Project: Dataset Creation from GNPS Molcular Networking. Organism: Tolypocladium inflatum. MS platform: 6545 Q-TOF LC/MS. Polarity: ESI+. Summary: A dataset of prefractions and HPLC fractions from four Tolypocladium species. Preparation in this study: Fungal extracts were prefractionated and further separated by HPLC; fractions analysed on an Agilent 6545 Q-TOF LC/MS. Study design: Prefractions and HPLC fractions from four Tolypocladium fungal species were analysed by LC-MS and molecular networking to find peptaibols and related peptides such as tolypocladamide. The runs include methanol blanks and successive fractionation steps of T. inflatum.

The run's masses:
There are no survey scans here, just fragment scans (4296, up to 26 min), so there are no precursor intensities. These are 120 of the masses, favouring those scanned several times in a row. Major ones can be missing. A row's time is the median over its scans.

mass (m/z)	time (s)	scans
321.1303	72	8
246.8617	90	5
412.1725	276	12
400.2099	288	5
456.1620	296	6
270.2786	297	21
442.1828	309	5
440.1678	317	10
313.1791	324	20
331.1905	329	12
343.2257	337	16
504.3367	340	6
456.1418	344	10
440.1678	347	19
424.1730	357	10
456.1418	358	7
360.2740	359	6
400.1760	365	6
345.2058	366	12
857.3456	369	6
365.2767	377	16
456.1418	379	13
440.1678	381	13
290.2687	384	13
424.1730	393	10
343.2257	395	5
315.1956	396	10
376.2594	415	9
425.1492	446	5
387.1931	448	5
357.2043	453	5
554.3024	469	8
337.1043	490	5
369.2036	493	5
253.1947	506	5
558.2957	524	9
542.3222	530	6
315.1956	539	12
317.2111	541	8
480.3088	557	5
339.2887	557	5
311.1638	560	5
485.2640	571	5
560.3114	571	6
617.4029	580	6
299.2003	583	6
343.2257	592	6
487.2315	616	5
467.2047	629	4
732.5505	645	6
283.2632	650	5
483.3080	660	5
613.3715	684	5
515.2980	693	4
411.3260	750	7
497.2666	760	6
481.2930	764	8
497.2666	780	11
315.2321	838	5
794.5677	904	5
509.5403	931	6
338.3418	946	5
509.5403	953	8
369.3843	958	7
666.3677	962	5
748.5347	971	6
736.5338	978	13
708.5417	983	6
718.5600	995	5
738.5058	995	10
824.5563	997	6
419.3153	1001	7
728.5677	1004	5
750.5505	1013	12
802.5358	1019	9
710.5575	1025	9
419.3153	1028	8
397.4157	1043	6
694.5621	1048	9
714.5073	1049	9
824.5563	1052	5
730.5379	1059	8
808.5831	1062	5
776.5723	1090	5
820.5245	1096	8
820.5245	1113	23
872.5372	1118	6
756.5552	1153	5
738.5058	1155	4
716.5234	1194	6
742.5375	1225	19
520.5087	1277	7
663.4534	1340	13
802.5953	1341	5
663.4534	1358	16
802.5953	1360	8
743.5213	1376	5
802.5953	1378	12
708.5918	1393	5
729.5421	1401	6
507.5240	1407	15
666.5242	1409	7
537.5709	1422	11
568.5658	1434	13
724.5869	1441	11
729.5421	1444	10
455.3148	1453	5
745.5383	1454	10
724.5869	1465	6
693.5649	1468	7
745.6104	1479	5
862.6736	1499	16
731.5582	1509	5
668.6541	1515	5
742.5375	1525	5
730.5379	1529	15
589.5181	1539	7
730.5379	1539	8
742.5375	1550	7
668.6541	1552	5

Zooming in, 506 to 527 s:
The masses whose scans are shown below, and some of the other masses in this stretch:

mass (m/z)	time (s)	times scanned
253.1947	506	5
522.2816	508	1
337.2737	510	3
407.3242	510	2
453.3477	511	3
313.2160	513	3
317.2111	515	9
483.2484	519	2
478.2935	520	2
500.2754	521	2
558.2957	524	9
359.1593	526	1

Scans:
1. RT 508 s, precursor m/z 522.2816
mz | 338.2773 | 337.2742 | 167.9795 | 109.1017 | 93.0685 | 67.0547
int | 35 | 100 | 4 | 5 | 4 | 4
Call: Ion formula probably C24H45NO9P+. This spectrum alone may not be enough to confirm it.
Peaks: m/z 67.0547 C5H7+; m/z 109.1017 C8H13+; m/z 337.2742 C21H37O3+

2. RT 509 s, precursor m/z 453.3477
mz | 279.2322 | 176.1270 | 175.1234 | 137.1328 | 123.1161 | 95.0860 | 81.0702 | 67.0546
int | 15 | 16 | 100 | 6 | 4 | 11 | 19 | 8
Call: Ion formula probably C29H45N2O2+.
Peaks: m/z 67.0546 C5H7+; m/z 81.0702 C6H9+; m/z 95.0860 C7H11+; m/z 123.1161 C9H15+; m/z 137.1328 C10H17+; m/z 175.1234 C11H15N2+; m/z 279.2322 C18H31O2+

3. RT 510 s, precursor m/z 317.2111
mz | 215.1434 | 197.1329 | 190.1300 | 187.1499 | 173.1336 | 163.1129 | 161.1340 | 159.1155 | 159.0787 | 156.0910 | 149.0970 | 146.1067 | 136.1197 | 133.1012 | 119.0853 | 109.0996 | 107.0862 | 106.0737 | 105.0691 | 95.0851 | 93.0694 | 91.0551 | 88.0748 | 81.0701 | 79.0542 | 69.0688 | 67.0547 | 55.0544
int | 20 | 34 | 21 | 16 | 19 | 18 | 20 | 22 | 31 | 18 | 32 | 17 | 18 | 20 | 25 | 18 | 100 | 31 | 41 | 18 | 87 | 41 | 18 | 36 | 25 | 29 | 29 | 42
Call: C20H29O3+; most likely C20H28O3 as [M+H]+. No structure assigned.
Peaks: m/z 55.0544 C4H7+; m/z 67.0547 C5H7+; m/z 79.0542 C6H7+; m/z 81.0701 C6H9+; m/z 91.0551 C7H7+; m/z 93.0694 C7H9+; m/z 95.0851 C7H11+; m/z 105.0691 C8H9+; m/z 107.0862 C8H11+; m/z 119.0853 C9H11+; m/z 133.1012 C10H13+; m/z 149.0970 C10H13O+; m/z 197.1329 C15H17+; m/z 215.1434 C15H19O+

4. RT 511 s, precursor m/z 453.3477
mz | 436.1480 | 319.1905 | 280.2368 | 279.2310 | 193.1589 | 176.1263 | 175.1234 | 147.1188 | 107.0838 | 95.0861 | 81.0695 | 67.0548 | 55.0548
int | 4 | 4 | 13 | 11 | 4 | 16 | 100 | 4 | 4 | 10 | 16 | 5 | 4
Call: Ion formula probably C29H45N2O2+.
Peaks: m/z 55.0548 C4H7+; m/z 67.0548 C5H7+; m/z 81.0695 C6H9+; m/z 95.0861 C7H11+; m/z 175.1234 C11H15N2+; m/z 193.1589 C13H21O+; m/z 279.2310 C18H31O2+

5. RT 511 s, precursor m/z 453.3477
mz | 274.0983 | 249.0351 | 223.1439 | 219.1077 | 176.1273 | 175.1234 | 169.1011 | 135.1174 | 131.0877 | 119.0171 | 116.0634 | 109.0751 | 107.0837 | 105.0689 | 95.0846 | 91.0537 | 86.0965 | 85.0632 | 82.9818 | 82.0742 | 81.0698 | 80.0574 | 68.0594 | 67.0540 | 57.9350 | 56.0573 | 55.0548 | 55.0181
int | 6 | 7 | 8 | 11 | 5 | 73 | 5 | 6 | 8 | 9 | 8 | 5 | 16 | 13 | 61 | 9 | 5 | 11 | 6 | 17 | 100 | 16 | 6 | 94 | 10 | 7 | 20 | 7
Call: Ion formula probably C29H45N2O2+. A better scan would help confirm this.
Peaks: m/z 55.0181 C3H3O+; m/z 55.0548 C4H7+; m/z 67.0540 C5H7+; m/z 81.0698 C6H9+; m/z 86.0965 C5H12N+; m/z 91.0537 C7H7+; m/z 95.0846 C7H11+; m/z 105.0689 C8H9+; m/z 109.0751 C6H9N2+; m/z 135.1174 C10H15+; m/z 169.1011 C13H13+; m/z 175.1234 C11H15N2+; m/z 223.1439 C12H19N2O2+

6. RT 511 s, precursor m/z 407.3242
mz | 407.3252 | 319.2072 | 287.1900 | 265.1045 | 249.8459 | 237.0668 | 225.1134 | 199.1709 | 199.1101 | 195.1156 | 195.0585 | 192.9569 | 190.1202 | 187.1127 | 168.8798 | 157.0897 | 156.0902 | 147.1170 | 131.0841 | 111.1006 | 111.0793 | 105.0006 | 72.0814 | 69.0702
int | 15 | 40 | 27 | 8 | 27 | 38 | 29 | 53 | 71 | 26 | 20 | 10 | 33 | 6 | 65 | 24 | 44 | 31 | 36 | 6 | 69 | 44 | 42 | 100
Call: By mass alone: 147.1170 C11H15+, 69.0702 C5H9+.

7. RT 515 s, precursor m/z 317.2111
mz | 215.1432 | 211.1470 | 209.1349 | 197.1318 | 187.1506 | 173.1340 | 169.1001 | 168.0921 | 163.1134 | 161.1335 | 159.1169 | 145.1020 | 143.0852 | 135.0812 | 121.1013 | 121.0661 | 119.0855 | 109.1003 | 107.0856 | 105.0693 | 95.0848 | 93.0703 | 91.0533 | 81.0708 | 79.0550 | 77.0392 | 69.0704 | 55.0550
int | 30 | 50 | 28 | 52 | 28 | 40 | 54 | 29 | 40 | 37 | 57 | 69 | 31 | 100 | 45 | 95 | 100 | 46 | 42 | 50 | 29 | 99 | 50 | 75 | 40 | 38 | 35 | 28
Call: C20H29O3+; most likely C20H28O3 as [M+H]+. No structure assigned.
Ranked candidates for C20H28O3 [M+H]+: C=CC1(C)CC2CCC3C(C)(C(=O)O)CCCC3(C)C2=CC1=O 0.15; none of these 0.85
Peaks: m/z 55.0550 C4H7+; m/z 69.0704 C5H9+; m/z 77.0392 C6H5+; m/z 79.0550 C6H7+; m/z 81.0708 C6H9+; m/z 91.0533 C7H7+; m/z 93.0703 C7H9+; m/z 95.0848 C7H11+; m/z 105.0693 C8H9+; m/z 107.0856 C8H11+; m/z 109.1003 C8H13+; m/z 119.0855 C9H11+; m/z 121.1013 C9H13+; m/z 135.0812 C9H11O+; m/z 143.0852 C11H11+; m/z 145.1020 C11H13+; m/z 159.1169 C12H15+; m/z 197.1318 C15H17+; m/z 215.1432 C15H19O+

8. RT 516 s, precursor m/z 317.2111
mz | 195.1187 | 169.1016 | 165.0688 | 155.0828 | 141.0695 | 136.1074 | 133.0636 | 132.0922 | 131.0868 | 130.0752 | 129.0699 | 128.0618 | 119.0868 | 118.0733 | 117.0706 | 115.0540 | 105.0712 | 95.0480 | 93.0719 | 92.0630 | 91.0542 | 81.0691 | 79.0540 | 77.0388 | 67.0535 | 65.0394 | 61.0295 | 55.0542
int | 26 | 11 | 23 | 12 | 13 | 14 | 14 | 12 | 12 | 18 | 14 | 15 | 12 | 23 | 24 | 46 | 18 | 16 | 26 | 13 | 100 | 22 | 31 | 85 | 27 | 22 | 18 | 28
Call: C20H29O3+; most likely C20H28O3 as [M+H]+. No structure assigned.
Peaks: m/z 55.0542 C4H7+; m/z 65.0394 C5H5+; m/z 67.0535 C5H7+; m/z 77.0388 C6H5+; m/z 79.0540 C6H7+; m/z 81.0691 C6H9+; m/z 91.0542 C7H7+; m/z 92.0630 C7H8+•; m/z 115.0540 C9H7+; m/z 117.0706 C9H9+; m/z 128.0618 C10H8+•; m/z 129.0699 C10H9+; m/z 141.0695 C11H9+; m/z 169.1016 C13H13+

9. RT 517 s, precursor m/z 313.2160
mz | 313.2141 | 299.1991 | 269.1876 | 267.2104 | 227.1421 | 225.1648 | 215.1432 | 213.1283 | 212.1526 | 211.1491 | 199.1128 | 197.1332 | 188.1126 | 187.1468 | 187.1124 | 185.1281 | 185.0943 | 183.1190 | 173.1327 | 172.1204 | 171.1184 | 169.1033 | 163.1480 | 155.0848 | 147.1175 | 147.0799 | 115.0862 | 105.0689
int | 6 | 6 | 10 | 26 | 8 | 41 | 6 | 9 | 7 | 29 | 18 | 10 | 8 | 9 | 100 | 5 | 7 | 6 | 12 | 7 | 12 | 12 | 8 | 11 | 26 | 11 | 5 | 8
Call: C21H29O2+; most likely C21H28O2 as [M+H]+. No structure assigned. Class: Prenol lipids.
Peaks: m/z 105.0689 C8H9+; m/z 147.0799 C10H11O+; m/z 147.1175 C11H15+; m/z 155.0848 C12H11+; m/z 163.1480 C12H19+; m/z 173.1327 C13H17+; m/z 187.1124 C13H15O+; m/z 197.1332 C15H17+; m/z 213.1283 C15H17O+; m/z 215.1432 C15H19O+ (loss of C6H10O); m/z 227.1421 C16H19O+ (loss of C5H10O); m/z 267.2104 C20H27+ (loss of CH2O2); m/z 313.2141 precursor

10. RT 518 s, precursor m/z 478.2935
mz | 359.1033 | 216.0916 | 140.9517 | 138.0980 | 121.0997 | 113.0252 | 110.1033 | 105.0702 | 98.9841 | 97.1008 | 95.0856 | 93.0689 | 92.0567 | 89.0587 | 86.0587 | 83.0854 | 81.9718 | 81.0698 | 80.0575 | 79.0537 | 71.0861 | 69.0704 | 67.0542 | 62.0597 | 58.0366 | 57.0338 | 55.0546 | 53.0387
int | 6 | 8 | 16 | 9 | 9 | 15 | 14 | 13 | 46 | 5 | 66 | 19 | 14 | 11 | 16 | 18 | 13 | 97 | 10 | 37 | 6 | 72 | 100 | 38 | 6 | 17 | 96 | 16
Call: Tentatively the lipid LPE 18:2 (C23H44NO7P, [M+H]+). A better scan would help confirm this.
Peaks: m/z 53.0387 C4H5+; m/z 55.0546 C4H7+; m/z 57.0338 C3H5O+; m/z 62.0597 C2H8NO+; m/z 67.0542 C5H7+; m/z 69.0704 C5H9+; m/z 71.0861 C5H11+; m/z 79.0537 C6H7+; m/z 81.0698 C6H9+; m/z 83.0854 C6H11+; m/z 93.0689 C7H9+; m/z 95.0856 C7H11+; m/z 97.1008 C7H13+; m/z 98.9841 H4O4P+; m/z 105.0702 C8H9+

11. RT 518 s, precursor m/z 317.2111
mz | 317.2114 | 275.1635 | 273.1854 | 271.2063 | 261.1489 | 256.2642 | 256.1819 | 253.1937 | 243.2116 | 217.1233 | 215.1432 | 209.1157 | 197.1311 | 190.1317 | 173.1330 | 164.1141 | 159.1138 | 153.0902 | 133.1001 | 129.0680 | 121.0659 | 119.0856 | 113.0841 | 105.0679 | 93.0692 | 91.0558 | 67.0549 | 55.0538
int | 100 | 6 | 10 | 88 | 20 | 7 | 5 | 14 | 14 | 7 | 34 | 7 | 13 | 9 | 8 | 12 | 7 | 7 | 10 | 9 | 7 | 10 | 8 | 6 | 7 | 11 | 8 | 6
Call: C20H29O3+; most likely C20H28O3 as [M+H]+. No structure assigned.
Ranked candidates for C20H28O3 [M+H]+: 7-oxo-13-epi-pimara-8,15-dien-18-oic acid, C=CC1(C)CCC2=C(C1)C(=O)CC1C(C)(C(=O)O)CCCC21C 0.14; Gibberellin A12 aldehyde, C=C1CC23CC1CCC2C1(C)CCCC(C)(C(=O)O)C1C3C=O 0.03; none of these 0.83
Peaks: m/z 55.0538 C4H7+; m/z 67.0549 C5H7+; m/z 93.0692 C7H9+; m/z 119.0856 C9H11+; m/z 153.0902 C9H13O2+; m/z 173.1330 C13H17+; m/z 215.1432 C15H19O+; m/z 243.2116 C18H27+ (loss of C2H2O3); m/z 261.1489 C16H21O3+ (loss of C4H8); m/z 271.2063 C19H27O+ (loss of CH2O2); m/z 273.1854 C18H25O2+ (loss of C2H4O); m/z 275.1635 C17H23O3+ (loss of C3H6); m/z 317.2114 precursor

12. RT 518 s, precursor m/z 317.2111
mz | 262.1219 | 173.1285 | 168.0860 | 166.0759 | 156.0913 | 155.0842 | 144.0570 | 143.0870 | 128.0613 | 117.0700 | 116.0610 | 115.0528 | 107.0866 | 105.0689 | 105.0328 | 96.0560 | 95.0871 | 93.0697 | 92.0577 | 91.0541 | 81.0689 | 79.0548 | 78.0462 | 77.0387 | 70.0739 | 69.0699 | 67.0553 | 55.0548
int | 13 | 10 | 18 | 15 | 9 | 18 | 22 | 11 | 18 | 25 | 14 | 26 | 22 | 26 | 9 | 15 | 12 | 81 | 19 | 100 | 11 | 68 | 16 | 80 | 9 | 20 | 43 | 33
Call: C20H29O3+; most likely C20H28O3 as [M+H]+. No structure assigned.
Peaks: m/z 55.0548 C4H7+; m/z 69.0699 C5H9+; m/z 77.0387 C6H5+; m/z 78.0462 C6H6+•; m/z 79.0548 C6H7+; m/z 91.0541 C7H7+; m/z 93.0697 C7H9+; m/z 105.0328 C7H5O+; m/z 117.0700 C9H9+; m/z 128.0613 C10H8+•; m/z 144.0570 C10H8O+•

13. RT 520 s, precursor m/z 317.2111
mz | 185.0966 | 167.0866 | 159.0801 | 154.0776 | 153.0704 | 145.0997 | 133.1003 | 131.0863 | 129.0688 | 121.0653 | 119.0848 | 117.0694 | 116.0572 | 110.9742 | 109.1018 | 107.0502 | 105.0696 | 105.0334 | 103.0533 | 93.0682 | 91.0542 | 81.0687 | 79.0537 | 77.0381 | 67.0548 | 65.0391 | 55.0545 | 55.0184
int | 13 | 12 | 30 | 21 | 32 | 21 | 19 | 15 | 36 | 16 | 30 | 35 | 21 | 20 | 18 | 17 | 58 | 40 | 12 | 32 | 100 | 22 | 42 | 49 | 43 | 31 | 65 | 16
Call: C20H29O3+; most likely C20H28O3 as [M+H]+. No structure assigned.
Peaks: m/z 55.0184 C3H3O+; m/z 55.0545 C4H7+; m/z 65.0391 C5H5+; m/z 67.0548 C5H7+; m/z 77.0381 C6H5+; m/z 79.0537 C6H7+; m/z 91.0542 C7H7+; m/z 103.0533 C8H7+; m/z 105.0334 C7H5O+; m/z 105.0696 C8H9+; m/z 109.1018 C8H13+; m/z 117.0694 C9H9+; m/z 119.0848 C9H11+; m/z 121.0653 C8H9O+; m/z 131.0863 C10H11+; m/z 133.1003 C10H13+; m/z 153.0704 C12H9+; m/z 154.0776 C12H10+•; m/z 159.0801 C11H11O+; m/z 185.0966 C13H13O+

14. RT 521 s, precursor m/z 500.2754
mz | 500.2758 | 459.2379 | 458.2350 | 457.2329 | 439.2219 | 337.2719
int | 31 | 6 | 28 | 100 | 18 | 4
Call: Appears at about the same time as scan 10, and together they fit one molecule, C23H44NO7P, as [M+H]+ there and [M+Na]+ here. [M+Na]+ of LPE 18:2, C23H44NO7P.
Peaks: m/z 337.2719 C19H38NaO3+; m/z 439.2219 C21H37NaO6P+ (loss of C2H7NO); m/z 457.2329 C21H39NaO7P+ (loss of C2H5N); m/z 500.2758 precursor

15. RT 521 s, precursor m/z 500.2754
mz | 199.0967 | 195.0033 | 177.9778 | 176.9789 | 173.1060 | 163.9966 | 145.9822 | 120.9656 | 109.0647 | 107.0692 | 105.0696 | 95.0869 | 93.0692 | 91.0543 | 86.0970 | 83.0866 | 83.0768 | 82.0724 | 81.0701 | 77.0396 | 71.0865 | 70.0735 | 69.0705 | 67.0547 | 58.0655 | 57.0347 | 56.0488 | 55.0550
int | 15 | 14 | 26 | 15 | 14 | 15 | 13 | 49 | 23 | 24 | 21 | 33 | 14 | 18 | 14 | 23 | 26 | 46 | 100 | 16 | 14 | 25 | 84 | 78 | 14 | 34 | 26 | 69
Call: Elutes with scan 10, and together they fit one molecule, C23H44NO7P, as [M+H]+ there and [M+Na]+ here. [M+Na]+ of LPE 18:2, C23H44NO7P. A better scan would help confirm this.
Peaks: m/z 55.0550 C4H7+; m/z 56.0488 C3H6N+; m/z 58.0655 C3H8N+; m/z 67.0547 C5H7+; m/z 69.0705 C5H9+; m/z 71.0865 C5H11+; m/z 81.0701 C6H9+; m/z 86.0970 C5H12N+; m/z 91.0543 C7H7+; m/z 93.0692 C7H9+; m/z 105.0696 C8H9+; m/z 109.0647 C7H9O+; m/z 195.0033 C3H9NaO6P+; m/z 199.0967 C10H15O4+

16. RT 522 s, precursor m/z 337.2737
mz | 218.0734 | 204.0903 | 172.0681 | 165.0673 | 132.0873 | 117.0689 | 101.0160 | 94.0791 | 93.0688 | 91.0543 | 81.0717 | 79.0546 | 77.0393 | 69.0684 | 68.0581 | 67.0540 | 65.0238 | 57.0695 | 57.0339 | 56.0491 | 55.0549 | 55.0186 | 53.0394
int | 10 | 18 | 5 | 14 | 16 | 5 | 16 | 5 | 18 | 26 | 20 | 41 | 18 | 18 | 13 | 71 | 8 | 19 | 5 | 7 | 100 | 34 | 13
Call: Composition C21H37O3+; not identified further.
Ranked candidates for C21H36O3 [M+H]+: oxiran-2-ylmethyl (9Z,12Z)-octadeca-9,12-dienoate, CCCCCC=CCC=CCCCCCCCC(=O)OCC1CO1 0.05; 3-hexadec-15-enylidene-5-(hydroxymethyl)oxolan-2-one, C=CCCCCCCCCCCCCCC=C1CC(CO)OC1=O 0.05; none of these 0.90
Peaks: m/z 53.0394 C4H5+; m/z 55.0186 C3H3O+; m/z 55.0549 C4H7+; m/z 57.0339 C3H5O+; m/z 57.0695 C4H9+; m/z 65.0238 CH5O3+; m/z 67.0540 C5H7+; m/z 77.0393 C6H5+; m/z 79.0546 C6H7+; m/z 91.0543 C7H7+; m/z 117.0689 C9H9+

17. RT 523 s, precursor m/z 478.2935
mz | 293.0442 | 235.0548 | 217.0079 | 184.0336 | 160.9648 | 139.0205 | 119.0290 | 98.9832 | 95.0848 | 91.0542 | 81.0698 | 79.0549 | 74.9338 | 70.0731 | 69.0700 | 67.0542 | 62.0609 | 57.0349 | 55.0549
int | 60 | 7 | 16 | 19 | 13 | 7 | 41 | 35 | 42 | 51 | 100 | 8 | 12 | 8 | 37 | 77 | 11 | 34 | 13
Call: Comes out with scan 14, and together they fit one molecule, C23H44NO7P, as [M+Na]+ there and [M+H]+ here. Tentatively the lipid LPE 18:2 (C23H44NO7P, [M+H]+). A better scan would help confirm this.
Peaks: m/z 55.0549 C4H7+; m/z 62.0609 C2H8NO+; m/z 67.0542 C5H7+; m/z 69.0700 C5H9+; m/z 79.0549 C6H7+; m/z 81.0698 C6H9+; m/z 91.0542 C7H7+; m/z 95.0848 C7H11+; m/z 98.9832 H4O4P+

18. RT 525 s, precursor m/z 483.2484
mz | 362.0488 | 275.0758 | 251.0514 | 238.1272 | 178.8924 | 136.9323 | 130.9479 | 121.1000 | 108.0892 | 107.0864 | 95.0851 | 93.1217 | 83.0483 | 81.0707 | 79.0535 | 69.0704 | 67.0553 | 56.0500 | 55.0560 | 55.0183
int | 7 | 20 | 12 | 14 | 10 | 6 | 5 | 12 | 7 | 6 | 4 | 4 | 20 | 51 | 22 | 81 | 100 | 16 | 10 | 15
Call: Composition C23H41NaO7P+; not identified further. This ion alone may not settle the call.

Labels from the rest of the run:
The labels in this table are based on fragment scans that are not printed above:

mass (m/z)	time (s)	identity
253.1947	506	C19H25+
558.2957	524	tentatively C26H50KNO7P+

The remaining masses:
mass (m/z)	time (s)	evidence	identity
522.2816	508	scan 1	tentatively C24H45NO9P+
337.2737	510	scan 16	C21H37O3+
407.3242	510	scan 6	unknown
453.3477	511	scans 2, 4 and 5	tentatively C29H45N2O2+
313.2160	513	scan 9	probably C21H28O2 [M+H]+
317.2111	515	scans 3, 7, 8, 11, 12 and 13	probably C20H28O3 [M+H]+
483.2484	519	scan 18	probably C23H41NaO7P+
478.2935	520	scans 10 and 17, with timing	probably [M+H]+ of the molecule that gives 500.2754 (LPE 18:2)
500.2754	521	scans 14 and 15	LPE 18:2, C23H44NO7P [M+Na]+
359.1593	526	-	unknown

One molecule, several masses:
- At 521 s, 2 masses probably come from one molecule, LPE 18:2 (C23H44NO7P): 500.2754 [M+Na]+ and 478.2935 [M+H]+.